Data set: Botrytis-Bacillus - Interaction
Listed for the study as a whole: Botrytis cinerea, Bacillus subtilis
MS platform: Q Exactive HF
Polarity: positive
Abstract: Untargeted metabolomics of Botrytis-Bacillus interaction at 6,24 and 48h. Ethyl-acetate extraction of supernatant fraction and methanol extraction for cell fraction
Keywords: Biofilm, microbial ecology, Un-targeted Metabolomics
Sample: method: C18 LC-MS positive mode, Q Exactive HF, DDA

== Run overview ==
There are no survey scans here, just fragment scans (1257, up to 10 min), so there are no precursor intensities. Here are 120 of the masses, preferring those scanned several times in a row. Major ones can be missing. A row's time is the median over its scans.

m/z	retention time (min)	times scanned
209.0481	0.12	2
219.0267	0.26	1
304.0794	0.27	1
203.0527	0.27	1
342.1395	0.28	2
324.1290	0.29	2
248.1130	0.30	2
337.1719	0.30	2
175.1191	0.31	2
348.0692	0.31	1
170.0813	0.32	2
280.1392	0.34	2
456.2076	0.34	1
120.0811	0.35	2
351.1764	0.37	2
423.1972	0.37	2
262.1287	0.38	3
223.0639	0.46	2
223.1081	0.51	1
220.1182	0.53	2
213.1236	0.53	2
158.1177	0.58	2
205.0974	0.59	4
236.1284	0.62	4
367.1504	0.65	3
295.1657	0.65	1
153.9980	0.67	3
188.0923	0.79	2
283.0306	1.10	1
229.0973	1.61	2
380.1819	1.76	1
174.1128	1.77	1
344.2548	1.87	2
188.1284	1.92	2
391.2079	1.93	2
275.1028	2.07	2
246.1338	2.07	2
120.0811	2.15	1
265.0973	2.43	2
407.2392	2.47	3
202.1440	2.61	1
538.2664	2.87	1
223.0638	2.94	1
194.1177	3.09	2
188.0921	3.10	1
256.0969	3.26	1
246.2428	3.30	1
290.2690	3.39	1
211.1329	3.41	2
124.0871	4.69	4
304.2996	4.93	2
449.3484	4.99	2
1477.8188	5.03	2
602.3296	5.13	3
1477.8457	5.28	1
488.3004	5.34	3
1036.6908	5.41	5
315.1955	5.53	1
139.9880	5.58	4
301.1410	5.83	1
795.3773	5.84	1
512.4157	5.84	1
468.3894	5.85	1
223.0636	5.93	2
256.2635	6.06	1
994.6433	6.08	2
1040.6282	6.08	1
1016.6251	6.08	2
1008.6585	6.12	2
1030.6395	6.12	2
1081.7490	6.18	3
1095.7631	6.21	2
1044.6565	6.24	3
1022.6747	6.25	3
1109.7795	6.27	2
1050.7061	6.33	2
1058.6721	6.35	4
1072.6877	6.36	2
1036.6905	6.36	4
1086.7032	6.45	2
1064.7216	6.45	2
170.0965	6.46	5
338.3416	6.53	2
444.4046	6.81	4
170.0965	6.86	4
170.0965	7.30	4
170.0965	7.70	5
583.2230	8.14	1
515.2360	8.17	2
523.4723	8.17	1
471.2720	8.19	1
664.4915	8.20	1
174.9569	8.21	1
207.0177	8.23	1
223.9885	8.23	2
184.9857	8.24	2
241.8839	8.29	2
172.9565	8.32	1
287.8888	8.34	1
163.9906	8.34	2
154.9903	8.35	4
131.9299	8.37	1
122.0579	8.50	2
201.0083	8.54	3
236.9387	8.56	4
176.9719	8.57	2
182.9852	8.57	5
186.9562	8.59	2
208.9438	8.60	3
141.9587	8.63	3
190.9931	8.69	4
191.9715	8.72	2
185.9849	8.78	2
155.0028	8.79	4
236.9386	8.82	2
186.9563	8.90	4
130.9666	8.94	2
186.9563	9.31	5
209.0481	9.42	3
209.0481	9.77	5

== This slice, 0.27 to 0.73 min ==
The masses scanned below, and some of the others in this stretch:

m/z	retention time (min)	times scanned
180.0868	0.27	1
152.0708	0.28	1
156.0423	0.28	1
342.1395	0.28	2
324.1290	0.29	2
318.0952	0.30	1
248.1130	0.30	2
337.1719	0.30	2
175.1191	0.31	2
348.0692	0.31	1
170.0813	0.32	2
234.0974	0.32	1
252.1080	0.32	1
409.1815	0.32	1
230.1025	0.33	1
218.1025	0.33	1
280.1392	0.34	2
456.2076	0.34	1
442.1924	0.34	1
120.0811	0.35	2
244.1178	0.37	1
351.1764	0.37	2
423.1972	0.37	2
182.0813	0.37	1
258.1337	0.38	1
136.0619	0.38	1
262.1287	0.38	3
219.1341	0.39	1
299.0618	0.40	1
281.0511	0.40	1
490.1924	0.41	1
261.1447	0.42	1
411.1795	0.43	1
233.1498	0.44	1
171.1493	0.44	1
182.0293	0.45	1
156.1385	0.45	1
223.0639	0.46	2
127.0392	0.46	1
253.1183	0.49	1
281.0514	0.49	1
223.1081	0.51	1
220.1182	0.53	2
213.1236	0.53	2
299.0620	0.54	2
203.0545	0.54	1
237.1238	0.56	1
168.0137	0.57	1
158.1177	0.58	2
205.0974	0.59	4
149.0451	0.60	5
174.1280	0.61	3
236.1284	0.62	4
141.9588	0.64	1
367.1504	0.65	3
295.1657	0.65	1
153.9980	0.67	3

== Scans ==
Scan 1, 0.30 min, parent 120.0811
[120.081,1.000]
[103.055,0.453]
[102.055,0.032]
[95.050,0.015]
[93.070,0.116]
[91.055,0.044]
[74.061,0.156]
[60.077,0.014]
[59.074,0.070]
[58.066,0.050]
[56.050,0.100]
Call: Mass differences fit NH3 to 103.055, HCN to 93.070. Small ions: 103.055 C8H7+, 93.070 C7H9+, 91.055 C7H7+. No confident formula. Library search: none.

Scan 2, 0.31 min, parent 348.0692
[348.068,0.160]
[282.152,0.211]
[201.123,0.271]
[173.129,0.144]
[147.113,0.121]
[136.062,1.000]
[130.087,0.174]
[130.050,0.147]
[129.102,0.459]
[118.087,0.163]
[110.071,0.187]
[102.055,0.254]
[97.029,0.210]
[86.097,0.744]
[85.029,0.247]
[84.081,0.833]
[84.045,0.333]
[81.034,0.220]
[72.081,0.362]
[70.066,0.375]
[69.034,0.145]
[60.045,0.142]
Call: Tentatively adenosine 5'-monophosphate, Nc1ncnc2c1ncn2C1OC(COP(=O)(O)O)C(O)C1O (C10H14N5O7P, [M+H]+). A better scan would help confirm this.
Ranked candidates for C10H14N5O7P [M+H]+:
  50% adenosine 5'-monophosphate, Nc1ncnc2c1ncn2C1OC(COP(=O)(O)O)C(O)C1O
  3% 2'-Adenylic acid, Nc1ncnc2c1ncn2C1OC(CO)C(O)C1OP(=O)(O)O
  47% other
Peak formulas, by exact mass:
  60.045 = C2H6NO+
  69.034 = C4H5O+
  70.066 = C4H8N+
  72.081 = C4H10N+
  81.034 = C5H5O+
  84.045 = C4H6NO+
  84.081 = C5H10N+
  85.029 = C4H5O2+
  86.097 = C5H12N+
  97.029 = C5H5O2+
  102.055 = C4H8NO2+
  110.071 = C5H8N3+
  118.087 = C5H12NO2+
  129.102 = C6H13N2O+
  130.050 = C5H8NO3+
  130.087 = C6H12NO2+
  136.062 = C5H6N5+
  348.068 = precursor

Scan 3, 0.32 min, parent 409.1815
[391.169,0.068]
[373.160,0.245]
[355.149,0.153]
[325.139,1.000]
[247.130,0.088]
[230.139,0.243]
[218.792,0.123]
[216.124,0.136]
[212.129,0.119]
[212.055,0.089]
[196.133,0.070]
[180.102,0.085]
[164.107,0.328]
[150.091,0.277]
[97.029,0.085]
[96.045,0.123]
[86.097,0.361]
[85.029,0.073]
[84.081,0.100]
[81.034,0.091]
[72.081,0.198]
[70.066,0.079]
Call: Ion C16H29N2O10+, likely [M+H]+ of C16H28N2O10; structure open. Likely class: Carboxylic acids and derivatives.
Ranked candidates for C16H28N2O10 [M+H]+:
  35% N-(1-deoxyfructos-1-yl)-isoleucyl-aspartate, CCC(C)C(NCC1(O)OCC(O)C(O)C1O)C(=O)NC(CC(=O)O)C(=O)O
  5% N-(1-deoxyfructos-1-yl)-valyl-glutamate, CC(C)C(NCC1(O)OCC(O)C(O)C1O)C(=O)NC(CCC(=O)O)C(=O)O
  4% CC(C)CC(NCC(=O)C(O)C(O)C(O)CO)C(=O)NC(CC(=O)O)C(=O)O (in silico)
  56% other
Peak formulas, by exact mass:
  70.066 = C4H8N+
  72.081 = C4H10N+
  81.034 = C5H5O+
  84.081 = C5H10N+
  85.029 = C4H5O2+
  86.097 = C5H12N+
  96.045 = C5H6NO+
  97.029 = C5H5O2+
  150.091 = C9H12NO+
  164.107 = C10H14NO+
  180.102 = C10H14NO2+
  196.133 = C11H18NO2+
  212.055 = C9H10NO5+
  212.129 = C11H18NO3+
  216.124 = C10H18NO4+
  230.139 = C11H20NO4+
  247.130 = C10H19N2O5+
  325.139 = C15H21N2O6+
  373.160 = C16H25N2O8+ (2 H2O lost)

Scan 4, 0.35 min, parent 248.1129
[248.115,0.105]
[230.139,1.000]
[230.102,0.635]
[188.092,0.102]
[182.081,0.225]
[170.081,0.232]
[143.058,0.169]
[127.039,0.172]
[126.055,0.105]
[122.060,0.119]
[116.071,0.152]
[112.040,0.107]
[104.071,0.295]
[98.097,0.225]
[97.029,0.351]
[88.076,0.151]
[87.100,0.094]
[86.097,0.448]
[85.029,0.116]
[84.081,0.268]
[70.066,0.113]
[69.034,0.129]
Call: The ion is C10H18NO6+.
Peak formulas, by exact mass:
  69.034 = C4H5O+
  70.066 = C4H8N+
  84.081 = C5H10N+
  85.029 = C4H5O2+
  86.097 = C5H12N+
  88.076 = C4H10NO+
  97.029 = C5H5O2+
  98.097 = C6H12N+
  104.071 = C4H10NO2+
  112.040 = C5H6NO2+
  116.071 = C5H10NO2+
  122.060 = C7H8NO+
  126.055 = C6H8NO2+
  127.039 = C6H7O3+
  170.081 = C8H12NO3+ (C2H6O3 lost)
  182.081 = C9H12NO3+
  188.092 = C8H14NO4+ (C2H4O2 lost)
  230.102 = C10H16NO5+ (H2O lost)
  248.115 = precursor

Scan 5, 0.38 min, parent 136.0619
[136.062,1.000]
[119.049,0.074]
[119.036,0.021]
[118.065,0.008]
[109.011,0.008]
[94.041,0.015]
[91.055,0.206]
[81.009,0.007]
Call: The ion is C5H6N5+.

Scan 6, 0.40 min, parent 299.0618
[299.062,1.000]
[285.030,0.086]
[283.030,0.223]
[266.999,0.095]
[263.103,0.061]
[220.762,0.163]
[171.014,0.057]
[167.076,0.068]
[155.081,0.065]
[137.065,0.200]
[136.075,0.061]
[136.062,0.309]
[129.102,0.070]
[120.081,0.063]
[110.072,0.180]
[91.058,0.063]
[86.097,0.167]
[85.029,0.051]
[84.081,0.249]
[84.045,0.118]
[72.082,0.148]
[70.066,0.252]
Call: Small ions: 136.062 C5H6N5+, 110.072 C5H8N3+, 86.097 C5H12N+, 85.029 C4H5O2+, 84.081 C5H10N+. No confident formula. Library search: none.

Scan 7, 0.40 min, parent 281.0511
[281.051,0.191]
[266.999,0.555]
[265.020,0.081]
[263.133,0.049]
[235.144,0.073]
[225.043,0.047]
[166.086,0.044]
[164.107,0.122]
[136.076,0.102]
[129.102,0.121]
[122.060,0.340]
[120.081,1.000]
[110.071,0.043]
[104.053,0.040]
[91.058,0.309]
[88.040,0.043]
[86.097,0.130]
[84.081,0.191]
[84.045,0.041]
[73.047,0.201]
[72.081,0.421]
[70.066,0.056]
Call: Likely metal adduct ion. A better scan would help confirm this.

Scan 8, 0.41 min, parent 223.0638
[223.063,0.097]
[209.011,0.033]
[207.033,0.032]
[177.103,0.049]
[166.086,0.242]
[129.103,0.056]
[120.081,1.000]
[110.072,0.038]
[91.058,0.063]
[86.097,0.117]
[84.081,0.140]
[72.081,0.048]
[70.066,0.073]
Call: Small ions: 120.081 C8H10N+, 84.081 C5H10N+, 70.066 C4H8N+. No confident formula. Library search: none.

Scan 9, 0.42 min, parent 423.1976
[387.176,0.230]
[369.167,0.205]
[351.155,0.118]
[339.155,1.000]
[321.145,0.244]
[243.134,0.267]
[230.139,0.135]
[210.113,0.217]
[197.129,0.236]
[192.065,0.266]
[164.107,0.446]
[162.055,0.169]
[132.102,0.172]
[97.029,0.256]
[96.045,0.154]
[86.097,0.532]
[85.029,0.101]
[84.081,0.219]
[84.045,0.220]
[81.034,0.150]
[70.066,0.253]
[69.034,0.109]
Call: Ion C17H31N2O10+, likely [M+H]+ of C17H30N2O10; structure open. Likely class: Carboxylic acids and derivatives.
Ranked candidates for C17H30N2O10 [M+H]+:
  6% CC(C)CC(NC(=O)C(CCC(=O)O)NCC(=O)C(O)C(O)C(O)CO)C(=O)O (in silico)
  5% N-Fructosyl isoleucylglutamate, CCC(C)C(NCC1(O)OCC(O)C(O)C1O)C(=O)NC(CCC(=O)O)C(=O)O
  89% other
Peak formulas, by exact mass:
  69.034 = C4H5O+
  70.066 = C4H8N+
  81.034 = C5H5O+
  84.045 = C4H6NO+
  84.081 = C5H10N+
  85.029 = C4H5O2+
  86.097 = C5H12N+
  96.045 = C5H6NO+
  97.029 = C5H5O2+
  132.102 = C6H14NO2+
  162.055 = C9H8NO2+
  164.107 = C10H14NO+
  192.065 = C10H10NO3+
  197.129 = C10H17N2O2+
  210.113 = C11H16NO3+
  230.139 = C11H20NO4+
  243.134 = C11H19N2O4+
  321.145 = C16H21N2O5+
  339.155 = C16H23N2O6+
  351.155 = C17H23N2O6+
  369.167 = C17H25N2O7+ (3 H2O lost)
  387.176 = C17H27N2O8+ (2 H2O lost)

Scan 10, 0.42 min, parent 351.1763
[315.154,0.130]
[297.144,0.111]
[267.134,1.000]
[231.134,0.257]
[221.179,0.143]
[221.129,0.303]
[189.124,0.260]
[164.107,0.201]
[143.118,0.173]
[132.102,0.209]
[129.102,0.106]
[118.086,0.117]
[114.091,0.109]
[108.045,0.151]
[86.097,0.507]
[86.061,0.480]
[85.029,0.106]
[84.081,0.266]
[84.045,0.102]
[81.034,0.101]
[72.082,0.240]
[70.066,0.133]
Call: Ion C14H27N2O8+, likely [M+H]+ of C14H26N2O8; structure open. Likely class: Carboxylic acids and derivatives. A better scan would help confirm this.
Peak formulas, by exact mass:
  70.066 = C4H8N+
  72.082 = C4H10N+
  81.034 = C5H5O+
  84.045 = C4H6NO+
  84.081 = C5H10N+
  85.029 = C4H5O2+
  86.061 = C4H8NO+
  86.097 = C5H12N+
  108.045 = C6H6NO+
  114.091 = C6H12NO+
  118.086 = C5H12NO2+
  129.102 = C6H13N2O+
  132.102 = C6H14NO2+
  143.118 = C7H15N2O+
  164.107 = C10H14NO+
  189.124 = C8H17N2O3+
  221.129 = C12H17N2O2+
  231.134 = C10H19N2O4+
  267.134 = C13H19N2O4+
  297.144 = C14H21N2O5+ (3 H2O lost)

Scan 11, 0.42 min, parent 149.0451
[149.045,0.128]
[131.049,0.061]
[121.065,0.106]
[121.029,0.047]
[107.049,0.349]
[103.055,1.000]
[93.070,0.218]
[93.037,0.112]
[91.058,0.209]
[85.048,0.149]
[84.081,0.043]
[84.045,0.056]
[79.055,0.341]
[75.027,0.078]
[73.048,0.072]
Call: Small ions: 84.045 C4H6NO+, 79.055 C6H7+. No confident formula. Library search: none.

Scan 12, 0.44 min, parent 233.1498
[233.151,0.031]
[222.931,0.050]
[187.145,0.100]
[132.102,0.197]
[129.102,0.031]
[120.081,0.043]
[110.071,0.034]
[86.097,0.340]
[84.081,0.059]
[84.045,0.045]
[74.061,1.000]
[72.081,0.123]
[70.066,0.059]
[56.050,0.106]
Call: Ion C10H21N2O4+, likely [M+H]+ of C10H20N2O4; structure open. Likely class: Carboxylic acids and derivatives.
Peak formulas, by exact mass:
  56.050 = C3H6N+
  70.066 = C4H8N+
  72.081 = C4H10N+
  74.061 = C3H8NO+
  84.045 = C4H6NO+
  84.081 = C5H10N+
  86.097 = C5H12N+
  120.081 = C8H10N+
  132.102 = C6H14NO2+
  187.145 = C9H19N2O2+ (CH2O2 lost)
  233.151 = precursor

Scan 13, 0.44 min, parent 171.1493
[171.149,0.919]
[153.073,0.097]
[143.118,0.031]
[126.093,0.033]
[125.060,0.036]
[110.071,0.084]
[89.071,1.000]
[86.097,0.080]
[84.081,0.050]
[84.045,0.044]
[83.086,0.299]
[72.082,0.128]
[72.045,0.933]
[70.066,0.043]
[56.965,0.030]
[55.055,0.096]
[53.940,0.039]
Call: Ion C9H19N2O+, likely [M+H]+ of C9H18N2O; structure open.
Ranked candidates for C9H18N2O [M+H]+:
  27% 3-Cyclohexyl-1,1-dimethylurea, CN(C)C(=O)NC1CCCCC1
  73% other
Peak formulas, by exact mass:
  55.055 = C4H7+
  70.066 = C4H8N+
  72.045 = C3H6NO+ (C6H13N lost)
  72.082 = C4H10N+ (C5H9NO lost)
  83.086 = C6H11+ (C3H8N2O lost)
  84.045 = C4H6NO+ (C5H13N lost)
  84.081 = C5H10N+ (C4H9NO lost)
  86.097 = C5H12N+ (C4H7NO lost)
  89.071 = C3H9N2O+ (C6H10 lost)
  171.149 = precursor

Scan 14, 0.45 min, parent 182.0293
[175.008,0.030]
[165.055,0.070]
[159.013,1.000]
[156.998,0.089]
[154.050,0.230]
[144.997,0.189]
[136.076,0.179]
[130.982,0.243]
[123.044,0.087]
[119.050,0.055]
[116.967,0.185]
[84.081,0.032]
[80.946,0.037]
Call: Likely inorganic or metal-containing ion. A better scan would help confirm this.

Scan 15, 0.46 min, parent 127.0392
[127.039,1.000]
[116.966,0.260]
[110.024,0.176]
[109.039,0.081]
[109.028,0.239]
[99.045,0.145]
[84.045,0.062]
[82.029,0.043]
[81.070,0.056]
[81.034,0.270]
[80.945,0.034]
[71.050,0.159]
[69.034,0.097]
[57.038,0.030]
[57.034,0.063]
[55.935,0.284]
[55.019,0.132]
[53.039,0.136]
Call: The ion is C6H7O3+. Likely class: Pyrans.
Peak formulas, by exact mass:
  53.039 = C4H5+ (C2H2O3 lost)
  55.019 = C3H3O+ (C3H4O2 lost)
  57.034 = C3H5O+ (C3H2O2 lost)
  69.034 = C4H5O+ (C2H2O2 lost)
  71.050 = C4H7O+ (C2O2 lost)
  81.034 = C5H5O+ (CH2O2 lost)
  99.045 = C5H7O2+ (CO lost)
  109.028 = C6H5O2+ (H2O lost)
  127.039 = precursor

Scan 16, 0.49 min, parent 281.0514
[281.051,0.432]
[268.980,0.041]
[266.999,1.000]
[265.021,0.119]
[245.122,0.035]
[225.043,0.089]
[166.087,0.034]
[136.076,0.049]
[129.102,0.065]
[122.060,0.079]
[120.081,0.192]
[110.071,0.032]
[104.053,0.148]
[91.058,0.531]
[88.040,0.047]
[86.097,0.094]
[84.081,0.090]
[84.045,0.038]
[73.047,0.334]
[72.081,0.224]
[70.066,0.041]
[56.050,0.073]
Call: Likely siloxane background ion.

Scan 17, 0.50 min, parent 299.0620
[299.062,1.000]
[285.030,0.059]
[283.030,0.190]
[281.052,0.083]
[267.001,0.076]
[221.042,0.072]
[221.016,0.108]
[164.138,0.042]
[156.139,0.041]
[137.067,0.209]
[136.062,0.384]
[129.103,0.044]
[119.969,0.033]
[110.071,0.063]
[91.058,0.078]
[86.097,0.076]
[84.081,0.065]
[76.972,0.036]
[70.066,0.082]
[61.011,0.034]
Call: Mass differences fit H2O to 281.052, C6H6 to 221.016. Small ions: 136.062 C5H6N5+, 110.071 C5H8N3+, 86.097 C5H12N+, 84.081 C5H10N+, 70.066 C4H8N+. No confident formula. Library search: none.

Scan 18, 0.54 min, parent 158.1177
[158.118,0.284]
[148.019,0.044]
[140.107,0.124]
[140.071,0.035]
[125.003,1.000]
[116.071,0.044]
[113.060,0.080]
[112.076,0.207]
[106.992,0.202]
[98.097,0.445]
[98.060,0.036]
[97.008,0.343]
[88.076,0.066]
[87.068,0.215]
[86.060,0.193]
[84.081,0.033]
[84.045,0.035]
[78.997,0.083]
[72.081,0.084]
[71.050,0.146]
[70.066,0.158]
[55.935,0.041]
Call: Ion formula probably C8H16NO2+.

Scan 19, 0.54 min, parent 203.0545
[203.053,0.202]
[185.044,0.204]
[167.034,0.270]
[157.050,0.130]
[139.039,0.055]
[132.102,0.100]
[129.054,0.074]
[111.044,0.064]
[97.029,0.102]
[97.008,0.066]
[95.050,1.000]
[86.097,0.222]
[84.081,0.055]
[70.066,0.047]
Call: Mass differences fit H2O to 185.044, 2 H2O to 167.034, CH2O2 to 157.050. Small ions: 139.039 C7H7O3+, 111.044 C6H7O2+, 97.029 C5H5O2+, 95.050 C6H7O+. No confident formula. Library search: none.

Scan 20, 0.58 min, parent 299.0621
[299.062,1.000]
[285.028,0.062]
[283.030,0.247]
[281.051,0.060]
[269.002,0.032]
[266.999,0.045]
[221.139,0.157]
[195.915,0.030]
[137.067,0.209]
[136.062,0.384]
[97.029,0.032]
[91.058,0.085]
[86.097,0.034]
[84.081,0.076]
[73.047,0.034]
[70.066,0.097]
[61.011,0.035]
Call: Mass differences fit H2O to 281.051. Small ions: 136.062 C5H6N5+, 97.029 C5H5O2+, 86.097 C5H12N+, 84.081 C5H10N+, 70.066 C4H8N+. No confident formula. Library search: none.

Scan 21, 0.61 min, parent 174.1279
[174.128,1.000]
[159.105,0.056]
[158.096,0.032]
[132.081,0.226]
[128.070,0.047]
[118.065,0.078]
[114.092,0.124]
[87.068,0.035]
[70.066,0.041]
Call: Tentatively 2,2,4-Trimethyl-1,2-dihydroquinoline, CC1=CC(C)(C)Nc2ccccc21 (C12H15N, [M+H]+).
Ranked candidates for C12H15N [M+H]+:
  55% 2,2,4-Trimethyl-1,2-dihydroquinoline, CC1=CC(C)(C)Nc2ccccc21
  4% 3-propan-2-yl-5,6-dihydroquinoline, CC(C)c1cnc2c(c1)CCC=C2
  41% other
Peak formulas, by exact mass:
  70.066 = C4H8N+
  118.065 = C8H8N+ (C4H8 lost)
  132.081 = C9H10N+ (C3H6 lost)
  158.096 = C11H12N+ (CH4 lost)
  159.105 = C11H13N+•
  174.128 = precursor

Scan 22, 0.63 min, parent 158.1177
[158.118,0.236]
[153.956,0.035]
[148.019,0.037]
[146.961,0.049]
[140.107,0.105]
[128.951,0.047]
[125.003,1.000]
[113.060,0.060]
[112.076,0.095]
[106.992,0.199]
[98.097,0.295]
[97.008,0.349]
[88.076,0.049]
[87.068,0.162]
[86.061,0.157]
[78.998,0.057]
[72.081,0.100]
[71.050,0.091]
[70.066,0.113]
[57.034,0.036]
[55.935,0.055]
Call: Ion C8H16NO2+, likely [M+H]+ of C8H15NO2; structure open.

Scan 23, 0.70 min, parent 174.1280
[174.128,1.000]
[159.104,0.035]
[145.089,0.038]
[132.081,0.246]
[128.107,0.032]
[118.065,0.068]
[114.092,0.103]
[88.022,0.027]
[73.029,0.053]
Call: Tentatively 2,2,4-Trimethyl-1,2-dihydroquinoline, CC1=CC(C)(C)Nc2ccccc21 (C12H15N, [M+H]+).
Ranked candidates for C12H15N [M+H]+:
  55% 2,2,4-Trimethyl-1,2-dihydroquinoline, CC1=CC(C)(C)Nc2ccccc21
  45% other
Peak formulas, by exact mass:
  118.065 = C8H8N+ (C4H8 lost)
  132.081 = C9H10N+ (C3H6 lost)
  145.089 = C10H11N+•
  159.104 = C11H13N+•
  174.128 = precursor

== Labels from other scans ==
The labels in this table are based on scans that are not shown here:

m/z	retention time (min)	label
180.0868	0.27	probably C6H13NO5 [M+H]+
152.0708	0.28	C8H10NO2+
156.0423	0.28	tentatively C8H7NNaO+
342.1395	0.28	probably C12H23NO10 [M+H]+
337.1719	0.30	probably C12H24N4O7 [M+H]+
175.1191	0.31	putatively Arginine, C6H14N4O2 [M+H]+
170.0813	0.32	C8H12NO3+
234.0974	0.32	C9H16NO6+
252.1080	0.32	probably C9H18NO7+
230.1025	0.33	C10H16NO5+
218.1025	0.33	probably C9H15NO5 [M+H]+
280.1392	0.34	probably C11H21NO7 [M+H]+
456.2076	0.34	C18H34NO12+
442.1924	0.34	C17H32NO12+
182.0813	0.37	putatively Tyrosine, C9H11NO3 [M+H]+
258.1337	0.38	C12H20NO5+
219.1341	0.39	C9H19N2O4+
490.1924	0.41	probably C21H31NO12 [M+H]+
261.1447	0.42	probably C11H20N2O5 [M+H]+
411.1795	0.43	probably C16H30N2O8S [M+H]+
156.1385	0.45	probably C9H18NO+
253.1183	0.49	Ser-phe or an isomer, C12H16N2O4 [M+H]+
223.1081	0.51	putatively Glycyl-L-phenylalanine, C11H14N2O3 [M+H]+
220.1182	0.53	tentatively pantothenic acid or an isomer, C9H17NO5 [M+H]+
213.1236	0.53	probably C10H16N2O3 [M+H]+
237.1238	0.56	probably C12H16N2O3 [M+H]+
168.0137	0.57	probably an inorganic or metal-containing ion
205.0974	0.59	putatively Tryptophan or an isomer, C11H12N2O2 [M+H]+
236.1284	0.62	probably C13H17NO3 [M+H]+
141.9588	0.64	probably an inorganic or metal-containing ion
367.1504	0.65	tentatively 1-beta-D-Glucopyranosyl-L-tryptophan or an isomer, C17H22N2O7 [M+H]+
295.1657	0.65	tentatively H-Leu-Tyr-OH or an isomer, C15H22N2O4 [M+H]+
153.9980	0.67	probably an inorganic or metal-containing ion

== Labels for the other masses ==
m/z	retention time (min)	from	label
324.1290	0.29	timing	probably [M+H-H2O]+ of the molecule that gives 342.1395 (C12H23NO10)
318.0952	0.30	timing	probably [M+K]+ of the molecule that gives 280.1392 (C11H21NO7)
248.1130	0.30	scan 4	C10H18NO6+
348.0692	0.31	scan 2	tentatively adenosine 5'-monophosphate, C10H14N5O7P [M+H]+
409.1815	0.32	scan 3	probably C16H28N2O10 [M+H]+
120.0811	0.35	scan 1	no label
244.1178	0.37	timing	probably [M+H-2H2O]+ of the molecule that gives 280.1392 (C11H21NO7)
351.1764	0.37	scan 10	probably C14H26N2O8 [M+H]+
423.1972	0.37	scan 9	probably C17H30N2O10 [M+H]+
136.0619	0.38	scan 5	probably C5H6N5+
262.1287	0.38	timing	probably [M+H-H2O]+ of the molecule that gives 280.1392 (C11H21NO7)
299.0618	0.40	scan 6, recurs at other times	no label (perhaps background, or a peak's tail)
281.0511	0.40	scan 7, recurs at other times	probably a metal adduct ion (perhaps background, or a peak's tail)
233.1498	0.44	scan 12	probably C10H20N2O4 [M+H]+
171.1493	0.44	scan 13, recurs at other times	probably C9H18N2O [M+H]+ (perhaps background, or a peak's tail)
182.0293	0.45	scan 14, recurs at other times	probably an inorganic or metal-containing ion (perhaps background, or a peak's tail)
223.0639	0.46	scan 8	no label
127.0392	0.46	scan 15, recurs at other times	C6H7O3+ (perhaps background, or a peak's tail)
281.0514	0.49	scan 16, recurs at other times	probably a siloxane background ion (perhaps background, or a peak's tail)
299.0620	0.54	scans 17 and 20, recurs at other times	no label (perhaps background, or a peak's tail)
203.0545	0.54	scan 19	no label
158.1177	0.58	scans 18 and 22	probably C8H15NO2 [M+H]+
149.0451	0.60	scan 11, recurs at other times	no label (perhaps background, or a peak's tail)
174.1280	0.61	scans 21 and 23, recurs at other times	tentatively 2,2,4-Trimethyl-1,2-dihydroquinoline, C12H15N [M+H]+, usually a lab contaminant (perhaps background, or a peak's tail)

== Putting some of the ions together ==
- At 0.28 min, 2 masses probably come from one molecule, C12H23NO10: 342.1395 [M+H]+ and 324.1290 [M+H-H2O]+.
- At 0.34 min, 4 masses probably come from one molecule, C11H21NO7: 280.1392 [M+H]+, 318.0952 [M+K]+, 262.1287 [M+H-H2O]+ and 244.1178 [M+H-2H2O]+.